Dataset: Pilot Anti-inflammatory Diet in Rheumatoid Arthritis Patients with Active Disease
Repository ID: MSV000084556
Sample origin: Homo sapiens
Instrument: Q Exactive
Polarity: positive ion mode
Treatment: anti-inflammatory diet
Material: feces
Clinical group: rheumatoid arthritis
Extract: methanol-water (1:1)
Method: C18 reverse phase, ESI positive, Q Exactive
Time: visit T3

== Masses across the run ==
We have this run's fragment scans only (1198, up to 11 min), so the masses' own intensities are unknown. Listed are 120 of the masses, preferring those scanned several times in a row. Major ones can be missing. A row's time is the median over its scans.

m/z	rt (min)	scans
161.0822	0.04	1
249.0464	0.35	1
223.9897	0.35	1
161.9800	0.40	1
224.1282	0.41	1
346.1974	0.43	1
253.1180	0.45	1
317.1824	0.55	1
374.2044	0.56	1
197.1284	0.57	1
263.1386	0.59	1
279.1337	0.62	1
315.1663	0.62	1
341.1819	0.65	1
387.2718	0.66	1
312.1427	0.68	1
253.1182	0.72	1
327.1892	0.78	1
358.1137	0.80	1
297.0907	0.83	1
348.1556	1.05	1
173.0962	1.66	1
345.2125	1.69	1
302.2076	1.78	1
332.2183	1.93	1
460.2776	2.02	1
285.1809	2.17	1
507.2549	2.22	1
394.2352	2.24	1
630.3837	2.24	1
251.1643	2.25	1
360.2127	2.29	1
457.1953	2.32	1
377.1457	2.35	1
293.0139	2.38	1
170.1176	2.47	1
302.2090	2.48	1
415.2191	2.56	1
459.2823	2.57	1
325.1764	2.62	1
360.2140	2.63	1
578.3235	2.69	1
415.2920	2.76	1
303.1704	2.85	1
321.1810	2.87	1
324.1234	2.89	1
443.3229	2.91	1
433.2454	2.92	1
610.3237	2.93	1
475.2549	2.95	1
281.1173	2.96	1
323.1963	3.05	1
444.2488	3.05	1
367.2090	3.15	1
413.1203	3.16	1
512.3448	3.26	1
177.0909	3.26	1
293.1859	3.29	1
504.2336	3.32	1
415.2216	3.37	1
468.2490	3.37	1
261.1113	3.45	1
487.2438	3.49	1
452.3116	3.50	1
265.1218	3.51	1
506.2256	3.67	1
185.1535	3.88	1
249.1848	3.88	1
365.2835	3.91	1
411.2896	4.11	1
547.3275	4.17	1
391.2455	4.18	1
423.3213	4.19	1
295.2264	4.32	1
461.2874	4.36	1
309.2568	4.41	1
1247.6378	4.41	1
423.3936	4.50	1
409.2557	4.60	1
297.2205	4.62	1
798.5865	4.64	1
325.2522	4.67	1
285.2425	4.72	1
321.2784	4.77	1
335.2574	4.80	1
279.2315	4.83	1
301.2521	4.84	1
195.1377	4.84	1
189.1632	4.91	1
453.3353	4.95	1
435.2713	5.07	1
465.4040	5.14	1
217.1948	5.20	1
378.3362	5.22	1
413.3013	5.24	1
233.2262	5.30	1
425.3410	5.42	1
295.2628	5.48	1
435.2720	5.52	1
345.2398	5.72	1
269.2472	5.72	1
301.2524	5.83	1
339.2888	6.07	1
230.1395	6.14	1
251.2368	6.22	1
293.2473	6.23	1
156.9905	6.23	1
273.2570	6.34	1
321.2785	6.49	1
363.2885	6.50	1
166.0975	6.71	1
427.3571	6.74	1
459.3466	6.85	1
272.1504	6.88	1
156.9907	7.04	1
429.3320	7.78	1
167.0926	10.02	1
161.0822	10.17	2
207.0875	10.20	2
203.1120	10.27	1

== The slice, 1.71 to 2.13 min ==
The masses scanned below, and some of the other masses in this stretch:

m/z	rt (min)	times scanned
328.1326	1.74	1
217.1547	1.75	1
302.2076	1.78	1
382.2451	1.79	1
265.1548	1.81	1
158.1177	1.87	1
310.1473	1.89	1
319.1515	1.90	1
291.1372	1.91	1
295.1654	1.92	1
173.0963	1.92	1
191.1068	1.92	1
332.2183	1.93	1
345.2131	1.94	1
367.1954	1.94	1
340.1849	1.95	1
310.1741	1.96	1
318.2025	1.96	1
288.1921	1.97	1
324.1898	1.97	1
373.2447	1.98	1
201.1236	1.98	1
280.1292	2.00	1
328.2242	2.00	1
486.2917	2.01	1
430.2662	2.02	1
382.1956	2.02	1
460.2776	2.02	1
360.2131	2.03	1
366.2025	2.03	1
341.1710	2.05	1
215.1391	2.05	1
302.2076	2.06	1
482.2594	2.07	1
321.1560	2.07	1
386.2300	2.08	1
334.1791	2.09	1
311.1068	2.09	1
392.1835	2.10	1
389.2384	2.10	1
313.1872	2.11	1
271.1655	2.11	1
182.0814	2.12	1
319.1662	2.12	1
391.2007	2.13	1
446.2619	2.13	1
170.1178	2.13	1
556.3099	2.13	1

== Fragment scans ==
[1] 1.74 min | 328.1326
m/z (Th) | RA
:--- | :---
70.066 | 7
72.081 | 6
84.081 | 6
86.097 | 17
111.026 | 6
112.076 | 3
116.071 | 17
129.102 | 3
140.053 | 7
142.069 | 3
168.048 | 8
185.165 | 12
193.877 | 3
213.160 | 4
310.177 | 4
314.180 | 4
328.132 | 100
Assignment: Candidate ion formulas, none certain: C14H22N3O4S+ 0.52. The first would be C14H21N3O4S as [M+H]+. Under C14H22N3O4S+: assigned ions: 213.160 C11H21N2O2+, 168.048 C8H10NOS+, 142.069 C7H12NS+, 140.053 C7H10NS+, 129.102 C6H13N2O+, 116.071 C5H10NO2+, 112.076 C6H10NO+, 111.026 C6H7S+, 86.097 C5H12N+, 84.081 C5H10N+, 72.081 C4H10N+, 70.066 C4H8N+.

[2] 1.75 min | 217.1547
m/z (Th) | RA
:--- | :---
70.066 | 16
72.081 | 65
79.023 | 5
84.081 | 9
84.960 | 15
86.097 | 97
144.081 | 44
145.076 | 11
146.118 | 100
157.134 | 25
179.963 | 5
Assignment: C10H21N2O3+; most likely C10H20N2O3 as [M+H]+. No structure assigned. (p = 0.95).
Peak formulas, by exact mass: 70.066: C4H8N+ | 72.081: C4H10N+ | 84.081: C5H10N+ | 86.097: C5H12N+ | 146.118: C7H16NO2+ | 157.134: C8H17N2O+

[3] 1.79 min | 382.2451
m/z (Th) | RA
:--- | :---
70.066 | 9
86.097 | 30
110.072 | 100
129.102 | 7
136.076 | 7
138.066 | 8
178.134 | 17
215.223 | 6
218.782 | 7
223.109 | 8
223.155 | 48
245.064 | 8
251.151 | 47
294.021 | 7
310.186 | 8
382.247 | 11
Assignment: C18H32N5O4+; most likely C18H31N5O4 as [M+H]+. No structure assigned. (p = 0.97). Class: Polypeptides.
Candidates for C18H31N5O4 [M+H]+, with the chance of each: 0.16 CC(C)CC(NC(=O)C(CC(C)C)NC(=O)C(N)Cc1cnc[nH]1)C(=O)O | 0.08 CCC(C)C(NC(=O)C(CC(C)C)NC(=O)C(N)Cc1cnc[nH]1)C(=O)O | 0.08 CCC(C)C(NC(=O)C(NC(=O)C(N)Cc1cnc[nH]1)C(C)CC)C(=O)O | 0.06 CCC(C)C(NC(=O)C(N)Cc1cnc[nH]1)C(=O)NC(CC(C)C)C(=O)O | 0.62 other
Peak formulas, by exact mass: 70.066: C4H8N+ | 86.097: C5H12N+ | 110.072: C5H8N3+ | 129.102: C6H13N2O+ | 136.076: C8H10NO+ | 138.066: C6H8N3O+ | 178.134: C10H16N3+ | 215.223: C11H27N4+ | 223.109: C11H15N2O3+ | 223.155: C11H19N4O+ | 251.151: C12H19N4O2+ | 382.247: C18H32N5O4+ (precursor)

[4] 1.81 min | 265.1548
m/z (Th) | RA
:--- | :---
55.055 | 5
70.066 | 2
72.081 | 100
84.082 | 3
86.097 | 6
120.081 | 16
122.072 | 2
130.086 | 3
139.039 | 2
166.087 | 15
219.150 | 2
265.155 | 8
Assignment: [M+H]+, C14H20N2O3, CC(C)C(N)C(=O)NC(Cc1ccccc1)C(=O)O, Valylphenylalanine [level 2].
Peak formulas, by exact mass: 55.055: C4H7+ | 72.081: C4H10N+ valine immonium | 120.081: C8H10N+ phenylalanine immonium | 166.087: C9H12NO2+ (piece *NC(Cc1ccccc1)C(=O)O) | 219.150: C13H19N2O+ | 265.155: C14H21N2O3+ (precursor)

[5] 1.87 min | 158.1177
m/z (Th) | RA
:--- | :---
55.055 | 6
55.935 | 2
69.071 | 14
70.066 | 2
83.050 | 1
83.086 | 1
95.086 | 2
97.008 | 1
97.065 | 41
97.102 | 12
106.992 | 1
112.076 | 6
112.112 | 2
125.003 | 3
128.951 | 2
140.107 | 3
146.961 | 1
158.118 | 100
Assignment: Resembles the [M+H]+ spectrum of 1-(2-Hydroxyethyl)pyrrolidin-2-one (O=C1CCCN1CCO, m/z 130.0863); the precursor differs by +C2H4. Likely C8H15NO2, observed as [M+H]+. Treat the relationship as a lead only.
Peak formulas, by exact mass: 69.071: C5H9+ | 70.066: C4H8N+ | 95.086: C7H11+ | 97.065: C6H9O+ | 97.102: C7H13+ | 112.076: C6H10NO+ | 112.112: C7H14N+ | 140.107: C8H14NO+ | 158.118: C8H16NO2+ (precursor)

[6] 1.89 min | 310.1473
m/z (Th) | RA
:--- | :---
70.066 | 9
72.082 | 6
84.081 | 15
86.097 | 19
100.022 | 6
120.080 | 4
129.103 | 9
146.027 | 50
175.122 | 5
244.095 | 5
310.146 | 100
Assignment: C16H24NO3S+; most likely C16H23NO3S as [M+H]+. No structure assigned. This scan alone may not settle the call. (p = 0.76).
Peak formulas, by exact mass: 70.066: C4H8N+ | 72.082: C4H10N+ | 84.081: C5H10N+ | 86.097: C5H12N+ | 100.022: C4H6NS+ | 120.080: C8H10N+ | 146.027: C5H8NO2S+ | 310.146: C16H24NO3S+ (precursor)

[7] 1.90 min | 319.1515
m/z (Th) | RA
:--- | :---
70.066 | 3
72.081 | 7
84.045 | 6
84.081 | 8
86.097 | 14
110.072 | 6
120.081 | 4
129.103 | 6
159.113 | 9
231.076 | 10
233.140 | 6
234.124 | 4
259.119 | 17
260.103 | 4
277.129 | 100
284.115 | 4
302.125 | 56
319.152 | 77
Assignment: Ion formula probably C14H19N6O3+. (p = 0.77).
Peak formulas, by exact mass: 72.081: C4H10N+ | 84.045: C4H6NO+ | 84.081: C5H10N+ | 86.097: C5H12N+ | 110.072: C5H8N3+ | 129.103: C6H13N2O+ | 159.113: C7H15N2O2+ | 231.076: C12H11N2O3+ | 233.140: C12H17N4O+ | 259.119: C13H15N4O2+ | 260.103: C13H14N3O3+ | 277.129: C13H17N4O3+ | 302.125: C14H16N5O3+ | 319.152: C14H19N6O3+ (precursor)

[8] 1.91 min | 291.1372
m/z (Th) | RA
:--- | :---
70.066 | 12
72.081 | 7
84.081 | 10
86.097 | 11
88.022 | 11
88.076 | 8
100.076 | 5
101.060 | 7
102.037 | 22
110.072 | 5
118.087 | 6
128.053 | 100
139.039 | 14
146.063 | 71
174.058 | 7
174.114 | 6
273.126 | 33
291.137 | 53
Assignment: Losses from the precursor: H2O to 273.126. Candidate ion formulas, none certain: C12H23N2O4S+ 0.89. The first would be C12H22N2O4S as [M+H]+. Under C12H23N2O4S+: peaks explained: 273.126 C12H21N2O3S+, 174.114 C8H16NO3+, 174.058 C7H12NO2S+, 146.063 C6H12NOS+, 139.039 C7H7O3+, 128.053 C6H10NS+, 118.087 C5H12NO2+, 102.037 C4H8NS+, 101.060 C5H9O2+, 100.076 C5H10NO+, 88.076 C4H10NO+, 88.022 C3H6NS+, 86.097 C5H12N+, 84.081 C5H10N+, 72.081 C4H10N+, 70.066 C4H8N+.

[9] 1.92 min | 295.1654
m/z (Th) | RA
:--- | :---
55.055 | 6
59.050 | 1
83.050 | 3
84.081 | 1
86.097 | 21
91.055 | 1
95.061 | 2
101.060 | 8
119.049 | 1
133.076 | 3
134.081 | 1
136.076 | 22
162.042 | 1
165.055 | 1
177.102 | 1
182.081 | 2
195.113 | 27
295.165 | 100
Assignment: The ion is C15H23N2O4+. (p = 1.00).
Peak formulas, by exact mass: 55.055: C4H7+ | 83.050: C5H7O+ | 84.081: C5H10N+ | 86.097: C5H12N+ | 95.061: C5H7N2+ | 101.060: C5H9O2+ | 119.049: C8H7O+ | 133.076: C8H9N2+ | 136.076: C8H10NO+ | 177.102: C10H13N2O+ | 182.081: C9H12NO3+ | 195.113: C10H15N2O2+ | 295.165: C15H23N2O4+ (precursor)

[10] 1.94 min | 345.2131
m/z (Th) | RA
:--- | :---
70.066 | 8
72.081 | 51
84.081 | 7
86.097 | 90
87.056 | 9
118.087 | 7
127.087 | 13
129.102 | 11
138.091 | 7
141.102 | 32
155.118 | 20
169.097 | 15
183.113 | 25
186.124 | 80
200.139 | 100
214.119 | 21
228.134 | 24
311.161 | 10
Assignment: C15H29N4O5+; most likely C15H28N4O5 as [M+H]+. No structure assigned. (p = 0.96).
Peak formulas, by exact mass: 70.066: C4H8N+ | 72.081: C4H10N+ | 84.081: C5H10N+ | 86.097: C5H12N+ | 87.056: C3H7N2O+ | 118.087: C5H12NO2+ | 127.087: C6H11N2O+ | 129.102: C6H13N2O+ | 138.091: C8H12NO+ | 141.102: C7H13N2O+ | 155.118: C8H15N2O+ | 169.097: C8H13N2O2+ | 183.113: C9H15N2O2+ | 186.124: C8H16N3O2+ | 200.139: C9H18N3O2+ | 214.119: C9H16N3O3+ | 228.134: C10H18N3O3+

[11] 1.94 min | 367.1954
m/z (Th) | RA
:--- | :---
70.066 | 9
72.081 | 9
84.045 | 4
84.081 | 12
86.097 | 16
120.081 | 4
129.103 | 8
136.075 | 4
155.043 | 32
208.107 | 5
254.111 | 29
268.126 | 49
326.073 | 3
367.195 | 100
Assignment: Appears at about the same time as scan 10, and together they fit one molecule, C15H28N4O5, as [M+H]+ there and [M+Na]+ here. That would make the ion C15H28N4NaO5+.
Peak formulas, by exact mass: 70.066: C4H8N+ | 72.081: C4H10N+ | 84.045: C4H6NO+ | 84.081: C5H10N+ | 86.097: C5H12N+ | 120.081: C8H10N+ | 129.103: C6H13N2O+ | 136.075: C8H10NO+ | 155.043: C4H8N2NaO3+ | 254.111: C9H17N3NaO4+ | 268.126: C10H19N3NaO4+ | 367.195: C15H28N4NaO5+ (precursor)

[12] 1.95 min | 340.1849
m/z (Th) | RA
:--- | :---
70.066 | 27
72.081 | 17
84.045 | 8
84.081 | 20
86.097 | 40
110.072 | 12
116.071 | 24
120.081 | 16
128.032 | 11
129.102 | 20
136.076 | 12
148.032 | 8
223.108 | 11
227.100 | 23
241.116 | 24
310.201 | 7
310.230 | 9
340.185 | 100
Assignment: C14H27N3NaO5+; most likely C14H27N3O5 as [M+Na]+. No structure assigned. (p = 0.71).
Peak formulas, by exact mass: 70.066: C4H8N+ | 72.081: C4H10N+ | 84.045: C4H6NO+ | 84.081: C5H10N+ | 86.097: C5H12N+ | 110.072: C5H8N3+ | 116.071: C5H10NO2+ | 120.081: C8H10N+ | 128.032: C3H7NNaO3+ | 129.102: C6H13N2O+ | 136.076: C8H10NO+ | 223.108: C11H15N2O3+ | 227.100: C8H16N2NaO4+ | 241.116: C9H18N2NaO4+ | 340.185: C14H27N3NaO5+ (precursor)

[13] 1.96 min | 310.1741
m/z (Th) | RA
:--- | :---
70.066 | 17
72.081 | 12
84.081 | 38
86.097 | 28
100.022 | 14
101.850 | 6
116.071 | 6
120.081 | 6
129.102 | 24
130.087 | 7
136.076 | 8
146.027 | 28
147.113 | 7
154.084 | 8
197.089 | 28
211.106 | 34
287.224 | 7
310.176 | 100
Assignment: Small ions: 130.087 C6H12NO2+, 129.102 C6H13N2O+, 120.081 C8H10N+, 116.071 C5H10NO2+, 86.097 C5H12N+, 84.081 C5H10N+, 72.081 C4H10N+, 70.066 C4H8N+. Often a marker: 120.081 (phenylalanine immonium), 86.097 (leucine or isoleucine immonium), 84.081 (lysine or pipecolate immonium); isomers are possible.

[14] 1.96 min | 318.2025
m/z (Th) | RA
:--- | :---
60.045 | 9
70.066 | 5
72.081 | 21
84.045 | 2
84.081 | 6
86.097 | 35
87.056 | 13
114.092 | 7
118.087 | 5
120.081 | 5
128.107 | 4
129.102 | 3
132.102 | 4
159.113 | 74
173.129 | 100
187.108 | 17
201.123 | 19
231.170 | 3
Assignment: Elutes with scan 12, and together they fit one molecule, C14H27N3O5, as [M+Na]+ there and [M+H]+ here. The ion is then C14H28N3O5+.
Candidates for C14H27N3O5 [M+H]+, with the chance of each: 0.20 Ser-Val-Ile, CCC(C)C(NC(=O)C(NC(=O)C(N)CO)C(C)C)C(=O)O | 0.15 Ser-Val-Leu, CC(C)CC(NC(=O)C(NC(=O)C(N)CO)C(C)C)C(=O)O | 0.07 Ser-Leu-Val, CC(C)CC(NC(=O)C(N)CO)C(=O)NC(C(=O)O)C(C)C | 0.58 other
Peak formulas, by exact mass: 60.045: C2H6NO+ | 70.066: C4H8N+ | 72.081: C4H10N+ | 84.081: C5H10N+ | 86.097: C5H12N+ | 87.056: C3H7N2O+ | 114.092: C6H12NO+ | 118.087: C5H12NO2+ | 120.081: C8H10N+ | 132.102: C6H14NO2+ | 159.113: C7H15N2O2+ | 173.129: C8H17N2O2+ | 187.108: C8H15N2O3+ | 201.123: C9H17N2O3+

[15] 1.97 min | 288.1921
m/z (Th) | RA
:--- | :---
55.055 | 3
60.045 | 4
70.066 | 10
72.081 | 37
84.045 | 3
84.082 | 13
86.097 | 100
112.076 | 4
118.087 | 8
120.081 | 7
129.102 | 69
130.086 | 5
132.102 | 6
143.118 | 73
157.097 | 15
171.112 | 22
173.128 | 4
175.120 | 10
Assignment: C13H26N3O4+; most likely C13H25N3O4 as [M+H]+. No structure assigned. (p = 0.99).
Candidates for C13H25N3O4 [M+H]+, with the chance of each: 0.07 Gly-Ile-Val, CCC(C)C(NC(=O)CN)C(=O)NC(C(=O)O)C(C)C | 0.06 Gly-Val-Ile, CCC(C)C(NC(=O)C(NC(=O)CN)C(C)C)C(=O)O | 0.87 other
Peak formulas, by exact mass: 70.066: C4H8N+ | 72.081: C4H10N+ | 84.082: C5H10N+ | 86.097: C5H12N+ | 112.076: C6H10NO+ | 118.087: C5H12NO2+ | 120.081: C8H10N+ | 129.102: C6H13N2O+ | 130.086: C6H12NO2+ | 132.102: C6H14NO2+ | 143.118: C7H15N2O+ | 157.097: C7H13N2O2+ | 171.112: C8H15N2O2+ | 173.128: C8H17N2O2+

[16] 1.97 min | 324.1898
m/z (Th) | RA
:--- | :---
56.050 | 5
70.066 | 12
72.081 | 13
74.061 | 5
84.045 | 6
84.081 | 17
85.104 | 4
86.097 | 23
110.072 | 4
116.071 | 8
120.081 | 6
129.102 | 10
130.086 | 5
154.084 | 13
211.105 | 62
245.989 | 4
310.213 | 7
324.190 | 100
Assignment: C14H27N3NaO4+; most likely C14H27N3O4 as [M+Na]+. No structure assigned. (p = 0.94).
Peak formulas, by exact mass: 56.050: C3H6N+ | 70.066: C4H8N+ | 72.081: C4H10N+ | 74.061: C3H8NO+ | 84.045: C4H6NO+ | 84.081: C5H10N+ | 86.097: C5H12N+ | 110.072: C5H8N3+ | 116.071: C5H10NO2+ | 120.081: C8H10N+ | 129.102: C6H13N2O+ | 130.086: C6H12NO2+ | 154.084: C6H13NNaO2+ | 211.105: C8H16N2NaO3+ | 324.190: C14H27N3NaO4+ (precursor)

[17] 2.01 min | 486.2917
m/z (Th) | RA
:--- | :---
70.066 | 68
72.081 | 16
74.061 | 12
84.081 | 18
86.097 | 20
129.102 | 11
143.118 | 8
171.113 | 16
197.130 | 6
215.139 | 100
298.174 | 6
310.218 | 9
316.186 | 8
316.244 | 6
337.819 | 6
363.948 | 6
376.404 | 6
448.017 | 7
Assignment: C22H40N5O7+; most likely C22H39N5O7 as [M+H]+. No structure assigned. (p = 0.86).
Peak formulas, by exact mass: 70.066: C4H8N+ | 72.081: C4H10N+ | 74.061: C3H8NO+ | 84.081: C5H10N+ | 86.097: C5H12N+ | 129.102: C6H13N2O+ | 143.118: C7H15N2O+ | 171.113: C8H15N2O2+ | 197.130: C10H17N2O2+ | 215.139: C10H19N2O3+ | 316.186: C14H26N3O5+

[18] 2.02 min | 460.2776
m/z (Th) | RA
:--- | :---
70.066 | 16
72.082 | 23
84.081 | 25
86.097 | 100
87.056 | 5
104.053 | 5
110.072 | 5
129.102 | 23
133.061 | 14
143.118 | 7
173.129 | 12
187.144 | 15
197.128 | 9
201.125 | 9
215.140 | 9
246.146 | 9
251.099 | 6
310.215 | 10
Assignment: C20H38N5O7+; most likely C20H37N5O7 as [M+H]+. No structure assigned. This scan alone may not settle the call. (p = 0.91).
Peak formulas, by exact mass: 70.066: C4H8N+ | 72.082: C4H10N+ | 84.081: C5H10N+ | 86.097: C5H12N+ | 87.056: C3H7N2O+ | 110.072: C5H8N3+ | 129.102: C6H13N2O+ | 133.061: C4H9N2O3+ | 143.118: C7H15N2O+ | 173.129: C8H17N2O2+ | 187.144: C9H19N2O2+ | 197.128: C10H17N2O2+ | 201.125: C9H17N2O3+ | 215.140: C10H19N2O3+ | 246.146: C10H20N3O4+ | 251.099: C7H15N4O6+

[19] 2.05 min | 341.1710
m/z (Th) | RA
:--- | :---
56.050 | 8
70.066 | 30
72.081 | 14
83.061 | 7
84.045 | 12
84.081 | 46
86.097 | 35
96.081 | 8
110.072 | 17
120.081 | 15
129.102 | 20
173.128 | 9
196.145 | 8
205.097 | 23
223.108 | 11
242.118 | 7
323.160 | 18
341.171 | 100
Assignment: C16H25N2O6+; most likely C16H24N2O6 as [M+H]+. No structure assigned. (p = 0.71).
Candidates for C16H24N2O6 [M+H]+, with the chance of each: 0.11 Miridesap, O=C(O)C1CCCN1C(=O)CCCCC(=O)N1CCCC1C(=O)O | 0.89 other
Peak formulas, by exact mass: 56.050: C3H6N+ | 70.066: C4H8N+ | 72.081: C4H10N+ | 83.061: C4H7N2+ | 84.045: C4H6NO+ | 84.081: C5H10N+ | 86.097: C5H12N+ | 96.081: C6H10N+ | 120.081: C8H10N+ | 129.102: C6H13N2O+ | 173.128: C8H17N2O2+ | 205.097: C11H13N2O2+ | 223.108: C11H15N2O3+ | 242.118: C15H16NO2+ | 323.160: C16H23N2O5+ | 341.171: C16H25N2O6+ (precursor)

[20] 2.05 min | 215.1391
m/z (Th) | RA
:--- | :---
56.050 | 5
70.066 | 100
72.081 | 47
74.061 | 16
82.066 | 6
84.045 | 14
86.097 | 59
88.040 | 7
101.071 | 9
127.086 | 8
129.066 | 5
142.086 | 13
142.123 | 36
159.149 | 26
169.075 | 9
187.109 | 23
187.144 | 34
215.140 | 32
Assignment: C10H19N2O3+; most likely C10H18N2O3 as [M+H]+. No structure assigned. (p = 0.91).
Peak formulas, by exact mass: 56.050: C3H6N+ | 70.066: C4H8N+ | 72.081: C4H10N+ | 74.061: C3H8NO+ | 82.066: C5H8N+ | 84.045: C4H6NO+ | 86.097: C5H12N+ | 88.040: C3H6NO2+ | 101.071: C4H9N2O+ | 127.086: C6H11N2O+ | 129.066: C5H9N2O2+ | 142.086: C7H12NO2+ | 142.123: C8H16NO+ | 159.149: C8H19N2O+ | 187.109: C8H15N2O3+ | 187.144: C9H19N2O2+ | 215.140: C10H19N2O3+ (precursor)

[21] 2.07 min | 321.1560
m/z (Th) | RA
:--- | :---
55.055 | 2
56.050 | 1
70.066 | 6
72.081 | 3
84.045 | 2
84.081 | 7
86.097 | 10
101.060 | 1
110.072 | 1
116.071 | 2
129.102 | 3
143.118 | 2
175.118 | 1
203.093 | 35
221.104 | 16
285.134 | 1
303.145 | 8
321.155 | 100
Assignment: Losses from the precursor: H2O to 303.145. Candidate ion formulas, none certain: C15H21N4O4+ 0.89. The first would be C15H20N4O4 as [M+H]+. Under C15H21N4O4+: assigned ions: 303.145 C15H19N4O3+, 221.104 C10H13N4O2+, 203.093 C10H11N4O+, 143.118 C7H15N2O+, 129.102 C6H13N2O+, 116.071 C5H10NO2+, 110.072 C5H8N3+, 86.097 C5H12N+, 84.081 C5H10N+, 84.045 C4H6NO+, 72.081 C4H10N+, 70.066 C4H8N+, 55.055 C4H7+.

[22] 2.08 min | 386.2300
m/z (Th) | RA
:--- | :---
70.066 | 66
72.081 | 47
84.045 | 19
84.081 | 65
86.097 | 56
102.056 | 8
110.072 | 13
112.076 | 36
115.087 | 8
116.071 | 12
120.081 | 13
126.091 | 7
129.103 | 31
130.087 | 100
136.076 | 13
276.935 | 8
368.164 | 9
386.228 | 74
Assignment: Small ions: 130.087 C6H12NO2+, 129.103 C6H13N2O+, 120.081 C8H10N+, 116.071 C5H10NO2+, 115.087 C5H11N2O+, 112.076 C6H10NO+, 102.056 C4H8NO2+, 86.097 C5H12N+, 84.081 C5H10N+, 84.045 C4H6NO+, 72.081 C4H10N+, 70.066 C4H8N+. Often a marker: 86.097 (leucine or isoleucine immonium), 84.081 (lysine or pipecolate immonium), 84.045 (glutamate or glutamine fragment); isomers are possible.

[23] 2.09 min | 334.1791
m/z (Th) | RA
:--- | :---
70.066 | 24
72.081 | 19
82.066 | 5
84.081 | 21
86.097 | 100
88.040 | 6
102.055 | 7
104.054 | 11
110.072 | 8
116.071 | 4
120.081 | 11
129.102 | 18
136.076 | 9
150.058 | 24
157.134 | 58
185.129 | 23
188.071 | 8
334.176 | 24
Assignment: C14H28N3O4S+; most likely C14H27N3O4S as [M+H]+. No structure assigned. (p = 0.98).
Peak formulas, by exact mass: 70.066: C4H8N+ | 72.081: C4H10N+ | 82.066: C5H8N+ | 84.081: C5H10N+ | 86.097: C5H12N+ | 88.040: C3H6NO2+ | 102.055: C4H8NO2+ | 104.054: C4H10NS+ | 110.072: C5H8N3+ | 116.071: C5H10NO2+ | 120.081: C8H10N+ | 129.102: C6H13N2O+ | 136.076: C8H10NO+ | 150.058: C5H12NO2S+ | 157.134: C8H17N2O+ | 185.129: C9H17N2O2+ | 334.176: C14H28N3O4S+ (precursor)

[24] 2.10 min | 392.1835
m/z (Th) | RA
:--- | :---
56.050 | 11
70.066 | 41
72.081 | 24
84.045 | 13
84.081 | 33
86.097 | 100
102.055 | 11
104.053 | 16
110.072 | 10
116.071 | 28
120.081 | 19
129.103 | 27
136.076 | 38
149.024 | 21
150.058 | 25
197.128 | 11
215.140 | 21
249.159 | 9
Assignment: Tentatively Glu-Leu-Met, CSCCC(NC(=O)C(CC(C)C)NC(=O)C(N)CCC(=O)O)C(=O)O or a related isomer (C16H29N3O6S, [M+H]+). This scan alone may not settle the call. (p = 0.51).
Candidates for C16H29N3O6S [M+H]+, with the chance of each: 0.33 Glu-Leu-Met, CSCCC(NC(=O)C(CC(C)C)NC(=O)C(N)CCC(=O)O)C(=O)O | 0.67 other
Peak formulas, by exact mass: 56.050: C3H6N+ | 70.066: C4H8N+ | 72.081: C4H10N+ | 84.045: C4H6NO+ | 84.081: C5H10N+ | 86.097: C5H12N+ | 102.055: C4H8NO2+ | 104.053: C4H10NS+ | 110.072: C5H8N3+ | 116.071: C5H10NO2+ | 120.081: C8H10N+ | 129.103: C6H13N2O+ | 136.076: C8H10NO+ | 149.024: C8H5O3+ | 150.058: C5H12NO2S+ | 197.128: C10H17N2O2+ | 215.140: C10H19N2O3+ | 249.159: C14H21N2O2+

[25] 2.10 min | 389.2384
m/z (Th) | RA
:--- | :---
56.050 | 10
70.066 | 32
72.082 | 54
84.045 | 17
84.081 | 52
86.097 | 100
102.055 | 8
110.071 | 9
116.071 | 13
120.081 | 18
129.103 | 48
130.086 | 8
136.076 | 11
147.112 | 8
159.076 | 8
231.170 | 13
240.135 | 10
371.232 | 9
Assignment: C17H33N4O6+; most likely C17H32N4O6 as [M+H]+. No structure assigned. (p = 0.93).
Peak formulas, by exact mass: 56.050: C3H6N+ | 70.066: C4H8N+ | 72.082: C4H10N+ | 84.045: C4H6NO+ | 84.081: C5H10N+ | 86.097: C5H12N+ | 102.055: C4H8NO2+ | 110.071: C5H8N3+ | 116.071: C5H10NO2+ | 120.081: C8H10N+ | 129.103: C6H13N2O+ | 130.086: C6H12NO2+ | 136.076: C8H10NO+ | 159.076: C6H11N2O3+ | 231.170: C11H23N2O3+ | 240.135: C11H18N3O3+

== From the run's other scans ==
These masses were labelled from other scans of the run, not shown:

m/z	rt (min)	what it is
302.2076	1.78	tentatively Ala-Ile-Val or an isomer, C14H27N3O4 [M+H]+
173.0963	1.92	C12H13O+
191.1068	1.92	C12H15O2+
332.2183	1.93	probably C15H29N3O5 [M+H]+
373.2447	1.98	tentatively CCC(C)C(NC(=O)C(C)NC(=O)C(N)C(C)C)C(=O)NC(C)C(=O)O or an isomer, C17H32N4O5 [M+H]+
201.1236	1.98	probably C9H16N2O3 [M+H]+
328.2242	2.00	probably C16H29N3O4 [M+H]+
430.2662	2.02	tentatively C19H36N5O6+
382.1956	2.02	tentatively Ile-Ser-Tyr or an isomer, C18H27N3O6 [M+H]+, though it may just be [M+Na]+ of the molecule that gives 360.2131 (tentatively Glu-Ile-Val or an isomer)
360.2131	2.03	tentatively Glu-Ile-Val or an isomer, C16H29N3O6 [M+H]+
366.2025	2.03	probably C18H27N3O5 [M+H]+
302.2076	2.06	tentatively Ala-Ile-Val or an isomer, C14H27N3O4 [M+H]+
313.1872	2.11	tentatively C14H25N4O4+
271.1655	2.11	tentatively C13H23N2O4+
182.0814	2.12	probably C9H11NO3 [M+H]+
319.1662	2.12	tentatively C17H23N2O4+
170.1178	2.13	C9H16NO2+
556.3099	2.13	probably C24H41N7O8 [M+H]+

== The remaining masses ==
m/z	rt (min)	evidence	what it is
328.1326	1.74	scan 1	unassigned
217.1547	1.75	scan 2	probably C10H20N2O3 [M+H]+
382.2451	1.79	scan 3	probably C18H31N5O4 [M+H]+
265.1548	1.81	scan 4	putatively Valylphenylalanine, C14H20N2O3 [M+H]+
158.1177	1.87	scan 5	probably C8H15NO2 [M+H]+
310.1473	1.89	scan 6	probably C16H23NO3S [M+H]+
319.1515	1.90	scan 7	tentatively C14H19N6O3+
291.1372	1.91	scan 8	unassigned
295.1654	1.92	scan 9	C15H23N2O4+
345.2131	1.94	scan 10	probably C15H28N4O5 [M+H]+
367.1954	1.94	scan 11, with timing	probably [M+Na]+ of the molecule that gives 345.2131 (C15H28N4O5)
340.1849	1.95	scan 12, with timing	probably [M+Na]+ of the molecule that gives 318.2025 (C14H27N3O5)
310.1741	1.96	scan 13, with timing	probably [M+Na]+ of the molecule that gives 288.1921 (C13H25N3O4)
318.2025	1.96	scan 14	probably C14H27N3O5 [M+H]+
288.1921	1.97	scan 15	probably C13H25N3O4 [M+H]+
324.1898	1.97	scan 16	probably C14H27N3O4 [M+Na]+
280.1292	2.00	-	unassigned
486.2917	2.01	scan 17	probably C22H39N5O7 [M+H]+
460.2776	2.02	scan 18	probably C20H37N5O7 [M+H]+
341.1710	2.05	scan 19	probably C16H24N2O6 [M+H]+
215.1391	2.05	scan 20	probably C10H18N2O3 [M+H]+
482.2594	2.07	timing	probably [M+Na]+ of the molecule that gives 460.2776 (C20H37N5O7)
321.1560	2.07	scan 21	unassigned
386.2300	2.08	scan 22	unassigned
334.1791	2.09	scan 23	probably C14H27N3O4S [M+H]+
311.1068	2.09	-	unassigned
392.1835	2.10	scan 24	tentatively Glu-Leu-Met or an isomer, C16H29N3O6S [M+H]+
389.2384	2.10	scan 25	probably C17H32N4O6 [M+H]+
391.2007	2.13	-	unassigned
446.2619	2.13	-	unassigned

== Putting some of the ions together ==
- At 1.94 min, 2 masses probably come from one molecule, C15H28N4O5: 345.2131 [M+H]+ and 367.1954 [M+Na]+.
- At 1.96 min, 2 masses probably come from one molecule, C14H27N3O5: 318.2025 [M+H]+ and 340.1849 [M+Na]+.
- At 1.97 min, 2 masses probably come from one molecule, C13H25N3O4: 288.1921 [M+H]+ and 310.1741 [M+Na]+.
- At 2.02 min, 2 masses probably come from one molecule, C20H37N5O7: 460.2776 [M+H]+ and 482.2594 [M+Na]+.